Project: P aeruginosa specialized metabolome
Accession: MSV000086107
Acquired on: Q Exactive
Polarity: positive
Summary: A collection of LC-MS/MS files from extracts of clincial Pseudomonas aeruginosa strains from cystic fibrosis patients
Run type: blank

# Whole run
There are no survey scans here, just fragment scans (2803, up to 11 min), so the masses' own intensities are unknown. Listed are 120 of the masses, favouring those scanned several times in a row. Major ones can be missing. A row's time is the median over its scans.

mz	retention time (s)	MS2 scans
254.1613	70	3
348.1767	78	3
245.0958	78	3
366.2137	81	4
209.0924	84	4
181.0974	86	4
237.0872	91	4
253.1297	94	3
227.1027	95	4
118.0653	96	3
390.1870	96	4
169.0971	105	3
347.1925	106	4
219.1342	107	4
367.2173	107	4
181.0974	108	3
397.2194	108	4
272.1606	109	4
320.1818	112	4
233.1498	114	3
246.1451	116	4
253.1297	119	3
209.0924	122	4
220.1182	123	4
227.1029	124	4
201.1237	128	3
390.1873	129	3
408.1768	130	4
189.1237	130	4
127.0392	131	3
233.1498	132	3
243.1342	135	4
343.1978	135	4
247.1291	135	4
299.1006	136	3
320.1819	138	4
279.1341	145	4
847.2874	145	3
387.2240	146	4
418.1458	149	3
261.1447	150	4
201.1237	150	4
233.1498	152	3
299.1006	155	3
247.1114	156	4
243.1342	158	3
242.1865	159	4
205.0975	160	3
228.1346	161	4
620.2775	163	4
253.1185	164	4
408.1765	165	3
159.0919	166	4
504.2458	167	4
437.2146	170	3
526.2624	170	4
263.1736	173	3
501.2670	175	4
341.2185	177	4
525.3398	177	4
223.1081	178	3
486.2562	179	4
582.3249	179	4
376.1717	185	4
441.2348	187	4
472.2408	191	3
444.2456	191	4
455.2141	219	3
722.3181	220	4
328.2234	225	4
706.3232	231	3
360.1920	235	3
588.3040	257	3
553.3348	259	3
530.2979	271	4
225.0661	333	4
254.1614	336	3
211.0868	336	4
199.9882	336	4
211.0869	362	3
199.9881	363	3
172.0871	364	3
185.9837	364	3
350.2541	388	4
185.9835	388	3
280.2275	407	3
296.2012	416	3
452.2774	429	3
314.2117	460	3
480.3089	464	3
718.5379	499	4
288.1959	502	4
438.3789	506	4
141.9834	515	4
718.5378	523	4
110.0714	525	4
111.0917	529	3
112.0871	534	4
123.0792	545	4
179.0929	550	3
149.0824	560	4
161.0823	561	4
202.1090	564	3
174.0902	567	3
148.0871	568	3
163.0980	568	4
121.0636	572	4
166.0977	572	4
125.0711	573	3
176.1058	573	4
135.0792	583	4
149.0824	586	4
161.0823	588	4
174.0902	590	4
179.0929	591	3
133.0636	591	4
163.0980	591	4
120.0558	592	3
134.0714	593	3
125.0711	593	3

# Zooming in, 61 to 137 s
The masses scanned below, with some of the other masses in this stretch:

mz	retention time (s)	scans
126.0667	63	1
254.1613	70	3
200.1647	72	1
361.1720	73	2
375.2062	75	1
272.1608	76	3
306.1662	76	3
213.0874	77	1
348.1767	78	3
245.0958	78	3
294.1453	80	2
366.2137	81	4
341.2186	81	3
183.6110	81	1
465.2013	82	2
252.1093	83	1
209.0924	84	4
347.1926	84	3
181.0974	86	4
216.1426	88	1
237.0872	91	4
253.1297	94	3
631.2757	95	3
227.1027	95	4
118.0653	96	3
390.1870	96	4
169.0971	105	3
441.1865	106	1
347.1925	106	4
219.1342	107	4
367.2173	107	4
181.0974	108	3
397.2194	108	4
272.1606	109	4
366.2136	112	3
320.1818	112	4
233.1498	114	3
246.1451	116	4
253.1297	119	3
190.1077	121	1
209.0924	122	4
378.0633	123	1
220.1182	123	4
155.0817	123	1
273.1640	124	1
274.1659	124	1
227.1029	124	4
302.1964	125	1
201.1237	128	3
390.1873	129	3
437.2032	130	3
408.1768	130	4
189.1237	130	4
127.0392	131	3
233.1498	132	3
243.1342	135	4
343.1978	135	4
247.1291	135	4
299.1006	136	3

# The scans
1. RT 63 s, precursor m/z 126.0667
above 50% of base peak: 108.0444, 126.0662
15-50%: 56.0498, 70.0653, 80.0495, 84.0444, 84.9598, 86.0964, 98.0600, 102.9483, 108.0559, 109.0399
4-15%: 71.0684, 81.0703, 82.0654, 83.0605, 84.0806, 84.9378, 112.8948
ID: Losses from the precursor: NH3 to 109.0399, H2O to 108.0559, HNCO to 83.0605. By mass alone: 98.0600 C5H8NO+, 84.0444 C4H6NO+, 80.0495 C5H6N+, 70.0653 C4H8N+, 56.0498 C3H6N+.

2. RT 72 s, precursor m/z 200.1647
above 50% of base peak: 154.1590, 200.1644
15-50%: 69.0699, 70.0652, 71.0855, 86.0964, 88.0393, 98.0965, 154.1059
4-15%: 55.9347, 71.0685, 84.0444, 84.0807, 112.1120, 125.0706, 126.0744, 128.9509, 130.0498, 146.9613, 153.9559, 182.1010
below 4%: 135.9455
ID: Losses from the precursor: CH2O2 to 154.1590. Ion C11H22NO2+, likely [M+H]+ of C11H21NO2; structure open.

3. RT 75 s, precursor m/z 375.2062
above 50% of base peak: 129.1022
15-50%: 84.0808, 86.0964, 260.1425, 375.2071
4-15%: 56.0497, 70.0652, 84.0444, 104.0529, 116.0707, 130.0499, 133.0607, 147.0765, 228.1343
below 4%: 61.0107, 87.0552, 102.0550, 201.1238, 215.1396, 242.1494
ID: Tentatively Met-Lys-Pro, CSCCC(N)C(=O)NC(CCCCN)C(=O)N1CCCC1C(=O)O or a related isomer (C16H30N4O4S, [M+H]+). Likely class: Carboxylic acids and derivatives.
Structure candidates for C16H30N4O4S [M+H]+, most likely first:
  Met-Lys-Pro, CSCCC(N)C(=O)NC(CCCCN)C(=O)N1CCCC1C(=O)O: 0.38
  none of these: 0.62

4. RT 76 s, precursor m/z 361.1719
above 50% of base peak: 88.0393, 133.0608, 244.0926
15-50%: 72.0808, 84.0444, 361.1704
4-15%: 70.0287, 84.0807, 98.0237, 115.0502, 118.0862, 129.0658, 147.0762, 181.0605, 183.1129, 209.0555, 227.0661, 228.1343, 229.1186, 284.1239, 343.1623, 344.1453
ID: Losses from the precursor: NH3 to 344.1453. [M+H]+ of C14H24N4O7; probably Asp-Gln-Val, CC(C)C(NC(=O)C(CCC(N)=O)NC(=O)C(N)CC(=O)O)C(=O)O or a near isomer.

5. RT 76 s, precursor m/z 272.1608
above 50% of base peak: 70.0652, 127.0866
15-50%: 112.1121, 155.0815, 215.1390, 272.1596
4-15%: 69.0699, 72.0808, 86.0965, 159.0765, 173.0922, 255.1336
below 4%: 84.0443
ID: Tentatively Gly-Pro-Val, CC(C)C(NC(=O)C1CCCN1C(=O)CN)C(=O)O or a related isomer (C12H21N3O4, [M+H]+).

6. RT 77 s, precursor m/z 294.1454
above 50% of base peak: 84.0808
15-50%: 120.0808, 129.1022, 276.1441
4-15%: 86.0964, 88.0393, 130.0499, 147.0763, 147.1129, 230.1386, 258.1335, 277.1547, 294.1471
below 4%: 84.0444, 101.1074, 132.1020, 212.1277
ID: [M+H]+ of C14H19N3O4; probably Phe-Gln, NC(=O)CCC(NC(=O)C(N)Cc1ccccc1)C(=O)O or a near isomer. Likely class: Carboxylic acids and derivatives.

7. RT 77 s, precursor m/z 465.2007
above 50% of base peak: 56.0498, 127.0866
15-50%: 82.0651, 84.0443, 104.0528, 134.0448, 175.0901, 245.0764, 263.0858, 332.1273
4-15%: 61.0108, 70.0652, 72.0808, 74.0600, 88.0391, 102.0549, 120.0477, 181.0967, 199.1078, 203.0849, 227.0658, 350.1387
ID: By mass alone: 127.0866 C6H11N2O+, 84.0443 C4H6NO+, 82.0651 C5H8N+, 74.0600 C3H8NO+, 56.0498 C3H6N+.

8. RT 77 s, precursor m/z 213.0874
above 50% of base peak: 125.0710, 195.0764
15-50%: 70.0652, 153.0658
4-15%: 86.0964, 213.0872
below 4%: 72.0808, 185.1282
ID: Losses from the precursor: H2O to 195.0764, C2H4O2 to 153.0658. Tentatively O=C(O)CC1NC(=O)C2CCCN2C1=O or a related isomer (C9H12N2O4, [M+H]+).

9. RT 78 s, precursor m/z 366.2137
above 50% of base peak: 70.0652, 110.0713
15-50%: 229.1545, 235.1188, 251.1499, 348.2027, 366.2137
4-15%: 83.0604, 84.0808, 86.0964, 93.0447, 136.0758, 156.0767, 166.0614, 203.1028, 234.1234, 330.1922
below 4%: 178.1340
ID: Losses from the precursor: H2O to 348.2027. Ion C17H28N5O4+, likely [M+H]+ of C17H27N5O4; structure open.
Structure candidates for C17H27N5O4 [M+H]+, most likely first:
  CC(C)CC(NC(=O)C1CCCN1C(=O)C(N)Cc1cnc[nH]1)C(=O)O: 0.28
  CCC(C)C(NC(=O)C1CCCN1C(=O)C(N)Cc1cnc[nH]1)C(=O)O: 0.17
  none of these: 0.55

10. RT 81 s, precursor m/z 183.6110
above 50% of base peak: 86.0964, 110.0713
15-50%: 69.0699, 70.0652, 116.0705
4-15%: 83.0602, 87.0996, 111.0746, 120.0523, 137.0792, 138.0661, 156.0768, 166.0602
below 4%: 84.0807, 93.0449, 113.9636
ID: Not annotated.

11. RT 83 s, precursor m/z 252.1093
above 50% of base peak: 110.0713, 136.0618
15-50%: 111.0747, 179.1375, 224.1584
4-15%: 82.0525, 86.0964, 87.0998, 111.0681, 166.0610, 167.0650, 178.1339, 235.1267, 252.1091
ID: Ion C10H14N5O3+, likely [M+H]+ of C10H13N5O3; structure open.

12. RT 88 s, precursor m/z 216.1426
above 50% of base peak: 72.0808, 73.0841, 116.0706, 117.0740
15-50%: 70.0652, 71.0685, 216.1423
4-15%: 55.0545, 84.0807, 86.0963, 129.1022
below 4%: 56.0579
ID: [M+H]+ of C10H18N2O3; probably Valylproline, CC(C)C(N)C(=O)N1CCCC1C(=O)O or a near isomer. The selected precursor is its M+1 isotope peak.

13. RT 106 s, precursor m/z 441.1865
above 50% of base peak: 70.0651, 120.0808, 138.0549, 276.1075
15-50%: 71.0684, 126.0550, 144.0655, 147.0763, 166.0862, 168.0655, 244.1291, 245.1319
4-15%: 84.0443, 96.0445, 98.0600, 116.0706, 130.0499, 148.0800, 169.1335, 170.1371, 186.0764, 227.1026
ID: Ion C20H29N2O9+, likely [M+H]+ of C20H28N2O9; structure open.
Structure candidates for C20H28N2O9 [M+H]+, most likely first:
  CC(=O)NC1C(O)OC(CO)C(O)C1OC(C)C(=O)NC(Cc1ccccc1)C(=O)O (in silico): 0.12
  none of these: 0.88

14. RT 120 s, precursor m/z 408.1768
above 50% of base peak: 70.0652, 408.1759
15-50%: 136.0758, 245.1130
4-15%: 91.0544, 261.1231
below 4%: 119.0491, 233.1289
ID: [M+H]+ of C19H25N3O7; probably Tyr-Pro-Glu, NC(Cc1ccc(O)cc1)C(=O)N1CCCC1C(=O)NC(CCC(=O)O)C(=O)O or a near isomer. Likely class: Polypeptides.

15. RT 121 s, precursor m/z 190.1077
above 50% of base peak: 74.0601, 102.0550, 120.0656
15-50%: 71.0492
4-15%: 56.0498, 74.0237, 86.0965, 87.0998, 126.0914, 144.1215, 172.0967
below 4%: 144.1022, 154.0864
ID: The ion is C8H16NO4+. Likely class: Carboxylic acids and derivatives.

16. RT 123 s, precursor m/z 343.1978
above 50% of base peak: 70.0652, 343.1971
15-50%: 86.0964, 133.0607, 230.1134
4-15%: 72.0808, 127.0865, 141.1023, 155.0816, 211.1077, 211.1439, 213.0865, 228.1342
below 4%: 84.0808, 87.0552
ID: Ion C15H27N4O5+, likely [M+H]+ of C15H26N4O5; structure open.
Structure candidates for C15H26N4O5 [M+H]+, most likely first:
  Leu-Pro-Asn, CC(C)CC(N)C(=O)N1CCCC1C(=O)NC(CC(N)=O)C(=O)O: 0.07
  Ile-Pro-Asn, CCC(C)C(N)C(=O)N1CCCC1C(=O)NC(CC(N)=O)C(=O)O: 0.04
  none of these: 0.89

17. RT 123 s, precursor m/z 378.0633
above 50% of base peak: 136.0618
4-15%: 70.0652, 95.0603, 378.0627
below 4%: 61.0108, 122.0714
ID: By mass alone: 136.0618 C5H6N5+, 95.0603 C5H7N2+, 70.0652 C4H8N+. Candidate ion formulas, none certain: C11H17N5O6PS+, score 0.55. If right, neutral C11H16N5O6PS, [M+H]+.

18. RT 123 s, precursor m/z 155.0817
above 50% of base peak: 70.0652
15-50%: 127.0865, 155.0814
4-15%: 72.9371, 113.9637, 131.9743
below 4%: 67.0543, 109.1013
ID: Losses from the precursor: CO to 127.0865. Tentatively Cyclo-prolylglycine, O=C1NCC(=O)N2CCCC12 or a related isomer (C7H10N2O2, [M+H]+).

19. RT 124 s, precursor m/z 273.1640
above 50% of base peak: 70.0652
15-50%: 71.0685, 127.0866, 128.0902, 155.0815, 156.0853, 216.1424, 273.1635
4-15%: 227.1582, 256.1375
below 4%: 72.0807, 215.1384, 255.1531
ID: Tentatively Gly-Pro-Val, CC(C)C(NC(=O)C1CCCN1C(=O)CN)C(=O)O or a related isomer (C12H21N3O4, [M+H]+). Likely class: Polypeptides. The selected precursor is its M+1 isotope peak.

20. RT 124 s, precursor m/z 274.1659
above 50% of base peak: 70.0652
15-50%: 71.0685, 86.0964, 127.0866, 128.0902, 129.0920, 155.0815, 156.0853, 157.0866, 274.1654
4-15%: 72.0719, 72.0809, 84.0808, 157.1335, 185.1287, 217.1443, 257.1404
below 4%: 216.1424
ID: By mass alone: 127.0866 C6H11N2O+, 86.0964 C5H12N+, 84.0808 C5H10N+, 72.0809 C4H10N+, 70.0652 C4H8N+.

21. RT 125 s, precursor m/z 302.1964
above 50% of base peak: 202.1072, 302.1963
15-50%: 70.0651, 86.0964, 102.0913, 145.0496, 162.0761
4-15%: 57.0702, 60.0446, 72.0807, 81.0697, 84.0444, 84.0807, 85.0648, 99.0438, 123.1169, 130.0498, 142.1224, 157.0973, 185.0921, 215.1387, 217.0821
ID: [M+H]+ of C15H27NO5; best candidate, uncertain: CC1(C)CC(O)CC(C)(C)N1CCOC(=O)CCC(=O)O.
Structure candidates for C15H27NO5 [M+H]+, most likely first:
  CC1(C)CC(O)CC(C)(C)N1CCOC(=O)CCC(=O)O: 0.54
  CC1(C)CC(O)CC(C)(C)N1CCOC(=O)CCOC=O: 0.04
  none of these: 0.42

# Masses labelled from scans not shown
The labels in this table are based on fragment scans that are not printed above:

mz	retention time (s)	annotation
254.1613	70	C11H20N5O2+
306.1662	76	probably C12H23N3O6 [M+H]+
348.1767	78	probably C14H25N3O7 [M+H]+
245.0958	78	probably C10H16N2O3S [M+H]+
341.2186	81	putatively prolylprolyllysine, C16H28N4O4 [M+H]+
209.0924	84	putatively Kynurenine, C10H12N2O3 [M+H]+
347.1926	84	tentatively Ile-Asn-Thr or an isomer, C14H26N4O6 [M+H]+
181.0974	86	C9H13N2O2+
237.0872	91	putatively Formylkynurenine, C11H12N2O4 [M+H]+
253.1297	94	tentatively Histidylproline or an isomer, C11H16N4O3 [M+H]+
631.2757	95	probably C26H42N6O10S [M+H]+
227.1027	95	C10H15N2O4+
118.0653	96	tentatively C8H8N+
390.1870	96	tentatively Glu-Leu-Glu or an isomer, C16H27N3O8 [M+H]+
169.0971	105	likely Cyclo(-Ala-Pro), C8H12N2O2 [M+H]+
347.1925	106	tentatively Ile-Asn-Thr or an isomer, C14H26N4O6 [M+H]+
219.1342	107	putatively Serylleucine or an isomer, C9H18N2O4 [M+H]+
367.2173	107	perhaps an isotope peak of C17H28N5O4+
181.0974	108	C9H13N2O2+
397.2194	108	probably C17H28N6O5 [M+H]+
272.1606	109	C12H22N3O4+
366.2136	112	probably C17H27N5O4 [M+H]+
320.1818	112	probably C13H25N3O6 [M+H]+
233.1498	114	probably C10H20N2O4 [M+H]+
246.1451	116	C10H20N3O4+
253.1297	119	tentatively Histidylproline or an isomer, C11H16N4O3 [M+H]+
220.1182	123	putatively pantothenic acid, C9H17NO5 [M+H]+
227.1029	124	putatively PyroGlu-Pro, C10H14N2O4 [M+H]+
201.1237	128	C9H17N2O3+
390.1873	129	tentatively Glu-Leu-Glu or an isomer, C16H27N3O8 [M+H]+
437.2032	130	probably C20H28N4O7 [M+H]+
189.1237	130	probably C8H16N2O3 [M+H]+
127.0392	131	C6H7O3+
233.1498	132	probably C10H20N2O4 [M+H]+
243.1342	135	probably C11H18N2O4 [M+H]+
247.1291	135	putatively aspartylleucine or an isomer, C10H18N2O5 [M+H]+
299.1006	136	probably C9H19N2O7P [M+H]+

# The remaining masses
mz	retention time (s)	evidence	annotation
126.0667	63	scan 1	not assigned
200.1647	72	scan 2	probably C11H21NO2 [M+H]+
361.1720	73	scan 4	likely Asp-Gln-Val or an isomer, C14H24N4O7 [M+H]+
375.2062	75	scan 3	tentatively Met-Lys-Pro or an isomer, C16H30N4O4S [M+H]+
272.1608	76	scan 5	tentatively Gly-Pro-Val or an isomer, C12H21N3O4 [M+H]+
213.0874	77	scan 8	tentatively O=C(O)CC1NC(=O)C2CCCN2C1=O or an isomer, C9H12N2O4 [M+H]+
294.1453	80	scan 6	likely Phe-Gln or an isomer, C14H19N3O4 [M+H]+
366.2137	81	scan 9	probably C17H27N5O4 [M+H]+
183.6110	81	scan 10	not assigned
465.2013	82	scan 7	not assigned
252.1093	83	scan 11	probably C10H13N5O3 [M+H]+
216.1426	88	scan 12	perhaps an isotope peak of C10H19N2O3+
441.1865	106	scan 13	probably C20H28N2O9 [M+H]+
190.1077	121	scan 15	C8H16NO4+
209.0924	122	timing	probably [M+H-H2O]+ of the molecule that gives 227.1029 (putatively PyroGlu-Pro)
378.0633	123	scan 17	not assigned
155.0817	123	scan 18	tentatively Cyclo-prolylglycine or an isomer, C7H10N2O2 [M+H]+
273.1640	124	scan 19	perhaps an isotope peak of C12H22N3O4+
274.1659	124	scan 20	not assigned
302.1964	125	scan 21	tentatively CC1(C)CC(O)CC(C)(C)N1CCOC(=O)CCC(=O)O, C15H27NO5 [M+H]+, usually a lab contaminant
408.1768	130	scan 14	likely Tyr-Pro-Glu or an isomer, C19H25N3O7 [M+H]+
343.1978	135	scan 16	probably C15H26N4O5 [M+H]+

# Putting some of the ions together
- At 124 s, 2 masses probably come from one molecule, putatively PyroGlu-Pro (C10H14N2O4): 227.1029 [M+H]+ and 209.0924 [M+H-H2O]+.